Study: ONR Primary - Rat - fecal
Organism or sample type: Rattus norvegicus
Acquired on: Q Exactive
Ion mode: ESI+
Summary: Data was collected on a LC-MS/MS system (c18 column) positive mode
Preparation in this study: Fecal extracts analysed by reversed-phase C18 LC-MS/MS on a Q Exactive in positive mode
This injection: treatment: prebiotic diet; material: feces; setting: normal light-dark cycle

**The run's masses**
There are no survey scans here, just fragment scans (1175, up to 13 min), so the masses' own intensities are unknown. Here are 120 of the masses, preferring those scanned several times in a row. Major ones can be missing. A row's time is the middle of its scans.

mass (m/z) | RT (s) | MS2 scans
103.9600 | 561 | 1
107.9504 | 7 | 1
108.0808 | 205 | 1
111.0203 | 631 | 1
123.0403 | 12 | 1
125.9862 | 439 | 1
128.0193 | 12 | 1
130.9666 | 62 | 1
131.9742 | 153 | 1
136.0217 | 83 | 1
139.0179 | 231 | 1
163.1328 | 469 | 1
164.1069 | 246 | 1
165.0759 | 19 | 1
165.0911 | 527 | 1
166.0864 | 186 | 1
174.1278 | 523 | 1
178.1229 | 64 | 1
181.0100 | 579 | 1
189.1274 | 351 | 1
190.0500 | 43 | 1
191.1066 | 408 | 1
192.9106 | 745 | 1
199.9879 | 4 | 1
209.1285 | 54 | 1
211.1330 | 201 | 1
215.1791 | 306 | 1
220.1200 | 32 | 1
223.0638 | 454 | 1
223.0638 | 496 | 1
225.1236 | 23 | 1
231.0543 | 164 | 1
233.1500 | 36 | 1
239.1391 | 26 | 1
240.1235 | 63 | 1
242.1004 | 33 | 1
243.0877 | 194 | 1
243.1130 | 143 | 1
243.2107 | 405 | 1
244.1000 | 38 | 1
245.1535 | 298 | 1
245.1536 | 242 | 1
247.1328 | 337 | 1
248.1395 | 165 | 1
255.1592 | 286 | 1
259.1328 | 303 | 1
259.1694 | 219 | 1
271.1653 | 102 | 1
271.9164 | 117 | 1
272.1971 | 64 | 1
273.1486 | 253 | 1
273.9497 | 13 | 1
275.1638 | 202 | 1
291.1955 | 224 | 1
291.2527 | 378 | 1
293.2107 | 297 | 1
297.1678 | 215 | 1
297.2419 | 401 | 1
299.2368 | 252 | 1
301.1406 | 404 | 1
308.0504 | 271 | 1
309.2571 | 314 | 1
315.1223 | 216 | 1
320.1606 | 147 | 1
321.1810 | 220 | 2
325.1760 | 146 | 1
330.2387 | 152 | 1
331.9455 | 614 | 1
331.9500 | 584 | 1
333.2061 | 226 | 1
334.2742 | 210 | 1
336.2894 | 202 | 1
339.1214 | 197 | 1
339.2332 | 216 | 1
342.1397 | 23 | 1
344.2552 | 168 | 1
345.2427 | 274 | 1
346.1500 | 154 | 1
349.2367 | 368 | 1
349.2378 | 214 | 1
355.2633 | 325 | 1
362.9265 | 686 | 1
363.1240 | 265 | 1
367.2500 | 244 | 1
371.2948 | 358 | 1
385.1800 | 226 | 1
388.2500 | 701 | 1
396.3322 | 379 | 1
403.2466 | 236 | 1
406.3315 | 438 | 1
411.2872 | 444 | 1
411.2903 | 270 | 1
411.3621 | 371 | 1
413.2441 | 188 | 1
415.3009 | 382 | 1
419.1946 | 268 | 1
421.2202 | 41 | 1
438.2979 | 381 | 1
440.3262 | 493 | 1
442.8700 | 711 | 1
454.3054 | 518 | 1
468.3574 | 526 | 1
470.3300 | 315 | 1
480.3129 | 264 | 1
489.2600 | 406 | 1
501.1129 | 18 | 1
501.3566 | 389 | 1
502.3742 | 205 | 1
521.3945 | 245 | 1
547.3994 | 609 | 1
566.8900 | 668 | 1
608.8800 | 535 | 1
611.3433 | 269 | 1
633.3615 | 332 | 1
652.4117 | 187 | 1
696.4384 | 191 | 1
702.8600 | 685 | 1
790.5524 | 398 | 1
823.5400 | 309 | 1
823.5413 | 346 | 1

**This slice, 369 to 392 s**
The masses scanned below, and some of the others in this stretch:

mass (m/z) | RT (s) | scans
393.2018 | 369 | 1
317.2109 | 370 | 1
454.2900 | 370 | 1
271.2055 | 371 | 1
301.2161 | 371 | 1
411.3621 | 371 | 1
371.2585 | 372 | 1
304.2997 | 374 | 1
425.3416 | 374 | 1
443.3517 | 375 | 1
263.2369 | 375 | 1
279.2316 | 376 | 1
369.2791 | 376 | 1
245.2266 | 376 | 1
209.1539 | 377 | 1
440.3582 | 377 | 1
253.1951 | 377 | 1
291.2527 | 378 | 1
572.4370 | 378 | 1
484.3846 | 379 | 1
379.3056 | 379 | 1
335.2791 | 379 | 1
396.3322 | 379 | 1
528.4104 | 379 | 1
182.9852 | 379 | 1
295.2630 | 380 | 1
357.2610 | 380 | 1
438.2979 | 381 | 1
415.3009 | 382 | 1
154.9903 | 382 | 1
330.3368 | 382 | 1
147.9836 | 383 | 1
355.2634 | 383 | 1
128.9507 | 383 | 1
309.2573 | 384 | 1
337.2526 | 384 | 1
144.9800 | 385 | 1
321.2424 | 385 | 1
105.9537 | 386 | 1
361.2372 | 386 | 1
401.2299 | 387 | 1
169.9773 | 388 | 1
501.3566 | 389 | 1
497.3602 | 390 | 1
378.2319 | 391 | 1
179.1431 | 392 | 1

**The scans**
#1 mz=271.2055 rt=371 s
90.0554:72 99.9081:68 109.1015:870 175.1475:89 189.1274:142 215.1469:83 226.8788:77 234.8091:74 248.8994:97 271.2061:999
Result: Ion formula C19H27O+; adduct and structure open. A better scan would help confirm this. Confidence 0.97.
Possible structures (probability):
CC(C)=CCCC1(C)CCCC2(C)C(=O)C(C=O)=CCC12 as [M+H-H2O]+ (6%)
CC(C=CC=C(C)C=CC1=C(C)CCCC1C)=CC=O as [M+H]+ (4%)
other (90%)
Assigned peaks:
271.2061 C19H27O+ precursor
189.1274 C13H17O+
175.1475 C13H19+
109.1015 C8H13+

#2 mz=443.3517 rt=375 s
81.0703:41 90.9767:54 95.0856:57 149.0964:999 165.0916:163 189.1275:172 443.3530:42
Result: Ion formula C29H47O3+; adduct and structure open. Confidence 0.99.
Assigned peaks:
443.3530 C29H47O3+ precursor
189.1275 C13H17O+
165.0916 C10H13O2+
149.0964 C10H13O+
95.0856 C7H11+
81.0703 C6H9+

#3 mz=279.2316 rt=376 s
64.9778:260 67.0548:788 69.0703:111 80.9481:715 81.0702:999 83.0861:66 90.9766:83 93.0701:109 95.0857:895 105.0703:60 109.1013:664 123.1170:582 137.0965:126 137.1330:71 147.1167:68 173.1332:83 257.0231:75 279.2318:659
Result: Ion formula C18H31O2+; adduct and structure open. Confidence 1.00.
Assigned peaks:
279.2318 C18H31O2+ precursor
147.1167 C11H15+
137.1330 C10H17+
137.0965 C9H13O+
123.1170 C9H15+
109.1013 C8H13+
105.0703 C8H9+
95.0857 C7H11+
93.0701 C7H9+
83.0861 C6H11+
81.0702 C6H9+
69.0703 C5H9+
67.0548 C5H7+

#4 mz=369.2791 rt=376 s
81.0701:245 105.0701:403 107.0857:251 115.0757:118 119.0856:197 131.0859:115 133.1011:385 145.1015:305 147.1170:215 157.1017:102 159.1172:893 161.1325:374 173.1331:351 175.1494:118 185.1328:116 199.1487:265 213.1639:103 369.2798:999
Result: Ion formula C25H37O2+; adduct and structure open. Confidence 1.00. Likely class: Steroids and steroid derivatives.
Assigned peaks:
369.2798 C25H37O2+ precursor
213.1639 C16H21+
199.1487 C15H19+
185.1328 C14H17+
173.1331 C13H17+
161.1325 C12H17+
159.1172 C12H15+
157.1017 C12H13+
147.1170 C11H15+
145.1015 C11H13+
133.1011 C10H13+
131.0859 C10H11+
119.0856 C9H11+
115.0757 C6H11O2+
107.0857 C8H11+
105.0701 C8H9+
81.0701 C6H9+

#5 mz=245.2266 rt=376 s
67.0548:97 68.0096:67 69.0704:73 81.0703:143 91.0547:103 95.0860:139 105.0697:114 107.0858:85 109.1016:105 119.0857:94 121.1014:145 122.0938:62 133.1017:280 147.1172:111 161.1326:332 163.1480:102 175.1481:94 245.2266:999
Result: Ion formula C18H29+; adduct and structure open. Confidence 1.00.
Possible structures for C18H30O [M+H-H2O]+ (probability):
octadeca-7,9,12,15-tetraen-6-ol, CCC=CCC=CCC=CC=CC(O)CCCCC (44%)
octadeca-3,6,10,12-tetraen-9-ol, CCC=CCC=CCC(O)C=CC=CCCCCC (6%)
octadeca-4,6,9,12-tetraen-3-ol, CCCCCC=CCC=CCC=CC=CC(O)CC (4%)
other (46%)
Assigned peaks:
245.2266 C18H29+ precursor
175.1481 C13H19+
163.1480 C12H19+
161.1326 C12H17+
147.1172 C11H15+
133.1017 C10H13+
121.1014 C9H13+
119.0857 C9H11+
109.1016 C8H13+
107.0858 C8H11+
105.0697 C8H9+
95.0860 C7H11+
91.0547 C7H7+
81.0703 C6H9+
69.0704 C5H9+
67.0548 C5H7+

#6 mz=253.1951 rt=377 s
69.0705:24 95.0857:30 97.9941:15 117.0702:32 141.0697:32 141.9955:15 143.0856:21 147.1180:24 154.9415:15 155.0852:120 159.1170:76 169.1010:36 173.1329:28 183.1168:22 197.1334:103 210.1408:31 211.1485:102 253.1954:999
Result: Ion formula C19H25+; adduct and structure open. Confidence 1.00.
Assigned peaks:
253.1954 C19H25+ precursor
211.1485 C16H19+
210.1408 C16H18+•
197.1334 C15H17+
183.1168 C14H15+
173.1329 C13H17+
169.1010 C13H13+
159.1170 C12H15+
155.0852 C12H11+
147.1180 C11H15+
143.0856 C11H11+
141.0697 C11H9+
117.0702 C9H9+
95.0857 C7H11+
69.0705 C5H9+

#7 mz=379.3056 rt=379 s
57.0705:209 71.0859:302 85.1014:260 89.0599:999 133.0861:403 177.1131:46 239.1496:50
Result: Ion formula C20H43O6+; adduct and structure open. Confidence 1.00.
Assigned peaks:
239.1496 C10H23O6+
177.1131 C8H17O4+
133.0861 C6H13O3+
89.0599 C4H9O2+
85.1014 C6H13+
71.0859 C5H11+
57.0705 C4H9+

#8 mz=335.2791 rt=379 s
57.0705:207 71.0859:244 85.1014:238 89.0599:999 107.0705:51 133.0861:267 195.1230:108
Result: Tentatively 2-[2-[2-(2-decoxyethoxy)ethoxy]ethoxy]ethanol, CCCCCCCCCCOCCOCCOCCOCCO or a related isomer (C18H38O5, [M+H]+). Confidence 0.70. Likely class: Organooxygen compounds.
Assigned peaks:
195.1230 C8H19O5+
107.0705 C4H11O3+
85.1014 C6H13+
71.0859 C5H11+
57.0705 C4H9+

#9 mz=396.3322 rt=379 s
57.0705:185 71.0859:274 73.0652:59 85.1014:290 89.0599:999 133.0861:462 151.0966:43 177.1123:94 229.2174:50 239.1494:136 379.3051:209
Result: Tentatively 2-[2-[2-[2-(2-decoxyethoxy)ethoxy]ethoxy]ethoxy]ethanol, CCCCCCCCCCOCCOCCOCCOCCOCCO or a related isomer (C20H42O6, [M+NH4]+). Confidence 0.53. Likely class: Organooxygen compounds.
Assigned peaks:
379.3051 C20H43O6+
239.1494 C10H23O6+
177.1123 C8H17O4+
151.0966 C6H15O4+
133.0861 C6H13O3+
89.0599 C4H9O2+
85.1014 C6H13+
73.0652 C4H9O+
71.0859 C5H11+
57.0705 C4H9+

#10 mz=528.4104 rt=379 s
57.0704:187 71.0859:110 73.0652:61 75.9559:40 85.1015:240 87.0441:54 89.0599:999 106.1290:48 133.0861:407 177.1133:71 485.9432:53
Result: [M+NH4]+ of C26H54O9; probably CCCCCCCCCCOCCOCCOCCOCCOCCOCCOCCOCCO or a near isomer. Confidence 0.70.
Assigned peaks:
177.1133 C8H17O4+
133.0861 C6H13O3+
89.0599 C4H9O2+
87.0441 C4H7O2+
85.1015 C6H13+
73.0652 C4H9O+
71.0859 C5H11+
57.0704 C4H9+

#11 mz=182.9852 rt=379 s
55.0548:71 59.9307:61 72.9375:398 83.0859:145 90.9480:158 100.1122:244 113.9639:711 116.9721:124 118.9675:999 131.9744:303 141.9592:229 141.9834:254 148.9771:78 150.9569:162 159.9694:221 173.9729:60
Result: Likely inorganic or metal-containing ion. Confidence 0.80.

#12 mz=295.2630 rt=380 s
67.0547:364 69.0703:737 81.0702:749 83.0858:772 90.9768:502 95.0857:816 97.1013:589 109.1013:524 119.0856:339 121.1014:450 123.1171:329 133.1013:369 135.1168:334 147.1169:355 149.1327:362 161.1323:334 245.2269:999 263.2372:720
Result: A weak lead: FA 18:1;O methyl ester, C19H36O3, [M+H-H2O]+. Confidence 0.66.
Assigned peaks:
263.2372 C18H31O+
245.2269 C18H29+
161.1323 C12H17+
149.1327 C11H17+
147.1169 C11H15+
135.1168 C10H15+
133.1013 C10H13+
123.1171 C9H15+
121.1014 C9H13+
119.0856 C9H11+
109.1013 C8H13+
97.1013 C7H13+
95.0857 C7H11+
83.0858 C6H11+
81.0702 C6H9+
69.0703 C5H9+
67.0547 C5H7+

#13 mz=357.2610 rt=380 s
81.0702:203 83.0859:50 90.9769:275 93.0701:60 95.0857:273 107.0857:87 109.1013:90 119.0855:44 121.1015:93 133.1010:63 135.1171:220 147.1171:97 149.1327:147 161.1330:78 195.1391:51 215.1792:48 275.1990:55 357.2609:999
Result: Comes out with scan 8, and the two masses fit one molecule, C18H38O5, as [M+H]+ there and [M+Na]+ here. The ion is then C18H38NaO5+.
Assigned peaks:
357.2609 C18H38NaO5+ precursor
215.1792 C16H23+
195.1391 C12H19O2+
161.1330 C12H17+
149.1327 C11H17+
147.1171 C11H15+
135.1171 C10H15+
133.1010 C10H13+
121.1015 C9H13+
119.0855 C9H11+
109.1013 C8H13+
107.0857 C8H11+
95.0857 C7H11+
93.0701 C7H9+
83.0859 C6H11+
81.0702 C6H9+

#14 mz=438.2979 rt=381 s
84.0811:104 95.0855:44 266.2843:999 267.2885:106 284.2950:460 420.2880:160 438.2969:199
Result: C21H44NO6P, seen as [M+H]+: LPE O-16:1.
Assigned peaks:
438.2969 C21H45NO6P+ precursor
420.2880 C21H43NO5P+
284.2950 C18H38NO+
266.2843 C18H36N+
95.0855 C7H11+
84.0811 C5H10N+

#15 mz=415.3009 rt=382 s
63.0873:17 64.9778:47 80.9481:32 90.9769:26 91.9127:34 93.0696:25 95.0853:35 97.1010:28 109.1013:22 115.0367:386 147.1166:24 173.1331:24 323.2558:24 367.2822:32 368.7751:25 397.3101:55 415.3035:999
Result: Small ions: 173.1331 C13H17+, 147.1166 C11H15+, 109.1013 C8H13+, 97.1010 C7H13+, 95.0853 C7H11+, 93.0696 C7H9+.

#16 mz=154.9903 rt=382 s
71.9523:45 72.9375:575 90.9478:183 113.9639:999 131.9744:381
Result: Likely inorganic or metal-containing ion. Confidence 0.80.

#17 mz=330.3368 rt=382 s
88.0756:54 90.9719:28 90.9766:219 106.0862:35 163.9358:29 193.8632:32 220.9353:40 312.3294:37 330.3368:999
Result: Ion formula C20H44NO2+; adduct and structure open.

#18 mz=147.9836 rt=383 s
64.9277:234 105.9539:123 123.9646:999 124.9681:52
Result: Likely inorganic or metal-containing ion. Confidence 0.80.

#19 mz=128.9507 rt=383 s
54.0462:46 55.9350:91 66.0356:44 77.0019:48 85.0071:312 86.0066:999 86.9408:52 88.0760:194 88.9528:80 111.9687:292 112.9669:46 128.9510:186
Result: Likely inorganic or metal-containing ion. A better scan would help confirm this. Confidence 0.78.

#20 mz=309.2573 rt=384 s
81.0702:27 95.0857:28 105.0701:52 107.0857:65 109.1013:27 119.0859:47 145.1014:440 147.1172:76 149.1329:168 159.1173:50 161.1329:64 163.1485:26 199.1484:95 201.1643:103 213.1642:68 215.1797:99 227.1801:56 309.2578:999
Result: Ion formula C23H33+; adduct and structure open. May be an in-source fragment. Confidence 0.90.
Assigned peaks:
309.2578 C23H33+ precursor
227.1801 C17H23+
215.1797 C16H23+
213.1642 C16H21+
201.1643 C15H21+
199.1484 C15H19+
163.1485 C12H19+
161.1329 C12H17+
159.1173 C12H15+
149.1329 C11H17+
147.1172 C11H15+
145.1014 C11H13+
119.0859 C9H11+
109.1013 C8H13+
107.0857 C8H11+
105.0701 C8H9+
95.0857 C7H11+
81.0702 C6H9+

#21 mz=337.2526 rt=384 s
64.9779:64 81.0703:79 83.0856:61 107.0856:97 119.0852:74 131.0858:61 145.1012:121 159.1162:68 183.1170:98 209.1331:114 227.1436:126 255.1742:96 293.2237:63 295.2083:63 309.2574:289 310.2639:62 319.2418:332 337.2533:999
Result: Tentative composition C24H33O+. Confidence 0.84.
Assigned peaks:
337.2533 C24H33O+ precursor
319.2418 C24H31+
309.2574 C23H33+
255.1742 C18H23O+
227.1436 C16H19O+
209.1331 C16H17+
183.1170 C14H15+
159.1162 C12H15+
145.1012 C11H13+
131.0858 C10H11+
119.0852 C9H11+
107.0856 C8H11+
83.0856 C6H11+
81.0703 C6H9+

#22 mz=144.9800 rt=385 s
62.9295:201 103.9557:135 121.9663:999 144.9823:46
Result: Likely inorganic or metal-containing ion. A better scan would help confirm this. Confidence 0.78.

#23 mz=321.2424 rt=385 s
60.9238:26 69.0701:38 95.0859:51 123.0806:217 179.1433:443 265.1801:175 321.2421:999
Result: Ion formula C20H33O3+; adduct and structure open. Confidence 1.00.
Assigned peaks:
321.2421 C20H33O3+ precursor
265.1801 C16H25O3+
179.1433 C12H19O+
123.0806 C8H11O+
95.0859 C7H11+
69.0701 C5H9+

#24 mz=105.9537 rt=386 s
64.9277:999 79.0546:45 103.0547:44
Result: Likely inorganic or metal-containing ion. Confidence 0.80.

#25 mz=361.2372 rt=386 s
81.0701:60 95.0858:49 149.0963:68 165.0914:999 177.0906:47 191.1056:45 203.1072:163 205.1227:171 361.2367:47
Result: Ion formula C22H33O4+; adduct and structure open. Confidence 1.00.
Assigned peaks:
361.2367 C22H33O4+ precursor
205.1227 C13H17O2+
203.1072 C13H15O2+
177.0906 C11H13O2+
165.0914 C10H13O2+
149.0963 C10H13O+
95.0858 C7H11+
81.0701 C6H9+

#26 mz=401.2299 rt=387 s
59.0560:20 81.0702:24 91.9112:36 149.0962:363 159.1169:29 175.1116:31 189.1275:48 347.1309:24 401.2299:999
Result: Likely formula C22H34O5 ([M+Na]+, ion C22H34NaO5+). Confidence 0.83.
Assigned peaks:
401.2299 C22H34NaO5+ precursor
189.1275 C13H17O+
175.1116 C12H15O+
159.1169 C12H15+
149.0962 C10H13O+
81.0702 C6H9+

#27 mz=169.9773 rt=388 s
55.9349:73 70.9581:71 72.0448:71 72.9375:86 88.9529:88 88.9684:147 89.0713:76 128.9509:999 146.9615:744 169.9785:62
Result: Likely inorganic or metal-containing ion. Confidence 0.80.

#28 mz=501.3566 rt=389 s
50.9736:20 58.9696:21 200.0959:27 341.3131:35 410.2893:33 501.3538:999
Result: Tentative composition C29H50NaO5+. Another ion of the same compound would help confirm this.

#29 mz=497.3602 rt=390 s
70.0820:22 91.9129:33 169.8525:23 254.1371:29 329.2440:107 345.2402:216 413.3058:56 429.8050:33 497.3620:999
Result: Tentative composition C30H50NaO4+. A better scan would help confirm this. Confidence 0.85.
Possible structures for C30H50O4 [M+Na]+ (probability):
Bryodulcosigenin, CC(CCC(O)C(C)(C)O)C1CCC2(C)C3CC=C4C(CCC(O)C4(C)C)C3(C)C(=O)CC12C (17%)
other (83%)
Assigned peaks:
497.3620 C30H50NaO4+ precursor
413.3058 C27H41O3+
345.2402 C20H34NaO3+

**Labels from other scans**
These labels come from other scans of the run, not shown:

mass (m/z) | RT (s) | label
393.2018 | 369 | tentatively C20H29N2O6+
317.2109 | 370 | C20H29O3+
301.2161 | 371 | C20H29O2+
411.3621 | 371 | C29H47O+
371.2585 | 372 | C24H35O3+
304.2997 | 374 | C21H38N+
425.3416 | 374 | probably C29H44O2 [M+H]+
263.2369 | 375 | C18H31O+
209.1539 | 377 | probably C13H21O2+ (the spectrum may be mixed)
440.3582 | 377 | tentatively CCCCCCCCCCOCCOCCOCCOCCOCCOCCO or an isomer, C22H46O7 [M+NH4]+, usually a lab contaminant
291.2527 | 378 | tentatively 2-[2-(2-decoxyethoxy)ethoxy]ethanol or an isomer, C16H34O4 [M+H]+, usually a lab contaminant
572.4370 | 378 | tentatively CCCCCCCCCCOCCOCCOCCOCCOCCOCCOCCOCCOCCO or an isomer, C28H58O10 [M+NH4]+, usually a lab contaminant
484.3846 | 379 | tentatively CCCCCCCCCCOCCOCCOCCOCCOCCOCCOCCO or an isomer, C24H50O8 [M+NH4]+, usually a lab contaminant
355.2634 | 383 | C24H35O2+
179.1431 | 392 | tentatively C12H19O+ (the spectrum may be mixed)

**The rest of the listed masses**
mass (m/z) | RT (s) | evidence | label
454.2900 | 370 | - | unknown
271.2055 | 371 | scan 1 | probably C19H27O+
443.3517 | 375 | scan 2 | C29H47O3+
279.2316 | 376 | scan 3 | C18H31O2+
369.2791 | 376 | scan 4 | C25H37O2+
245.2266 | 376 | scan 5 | C18H29+
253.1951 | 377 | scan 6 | C19H25+
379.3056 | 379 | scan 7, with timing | probably [M+H]+ of the molecule that gives 396.3322 (C20H42O6), usually a lab contaminant
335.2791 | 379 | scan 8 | tentatively 2-[2-[2-(2-decoxyethoxy)ethoxy]ethoxy]ethanol or an isomer, C18H38O5 [M+H]+, usually a lab contaminant
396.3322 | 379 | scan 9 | tentatively 2-[2-[2-[2-(2-decoxyethoxy)ethoxy]ethoxy]ethoxy]ethanol or an isomer, C20H42O6 [M+NH4]+, usually a lab contaminant
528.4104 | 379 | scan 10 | likely CCCCCCCCCCOCCOCCOCCOCCOCCOCCOCCOCCO or an isomer, C26H54O9 [M+NH4]+, usually a lab contaminant
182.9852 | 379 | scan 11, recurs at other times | probably an inorganic or metal-containing ion (perhaps background, or a peak's tail)
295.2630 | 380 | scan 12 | tentatively FA 18:1;O methyl ester, C19H36O3 [M+H-H2O]+
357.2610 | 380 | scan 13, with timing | probably [M+Na]+ of the molecule that gives 335.2791 (C18H38O5), usually a lab contaminant
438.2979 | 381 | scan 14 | putatively LPE O-16:1, C21H44NO6P [M+H]+
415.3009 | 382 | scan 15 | unknown
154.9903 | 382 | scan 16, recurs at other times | probably an inorganic or metal-containing ion (perhaps background, or a peak's tail)
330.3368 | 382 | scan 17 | probably C20H44NO2+
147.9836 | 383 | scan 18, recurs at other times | probably an inorganic or metal-containing ion (perhaps background, or a peak's tail)
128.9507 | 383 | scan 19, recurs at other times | probably an inorganic or metal-containing ion (perhaps background, or a peak's tail)
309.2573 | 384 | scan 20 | probably C23H33+
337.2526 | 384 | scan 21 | tentatively C24H33O+
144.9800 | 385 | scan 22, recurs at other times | probably an inorganic or metal-containing ion (perhaps background, or a peak's tail)
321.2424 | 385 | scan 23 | C20H33O3+
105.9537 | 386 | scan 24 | probably an inorganic or metal-containing ion
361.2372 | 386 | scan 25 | C22H33O4+
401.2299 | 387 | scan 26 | probably C22H34O5 [M+Na]+
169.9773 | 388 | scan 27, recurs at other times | probably an inorganic or metal-containing ion (perhaps background, or a peak's tail)
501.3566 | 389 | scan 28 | tentatively C29H50NaO5+
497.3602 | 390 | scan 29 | tentatively C30H50NaO4+
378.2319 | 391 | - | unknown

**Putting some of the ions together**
- At 379 s, 2 masses probably come from one molecule, tentatively 2-[2-[2-(2-decoxyethoxy)ethoxy]ethoxy]ethanol or an isomer (C18H38O5), usually a lab contaminant: 335.2791 [M+H]+ and 357.2610 [M+Na]+.
- At 379 s, 2 masses probably come from one molecule, tentatively 2-[2-[2-[2-(2-decoxyethoxy)ethoxy]ethoxy]ethoxy]ethanol or an isomer (C20H42O6), usually a lab contaminant: 396.3322 [M+NH4]+ and 379.3056 [M+H]+.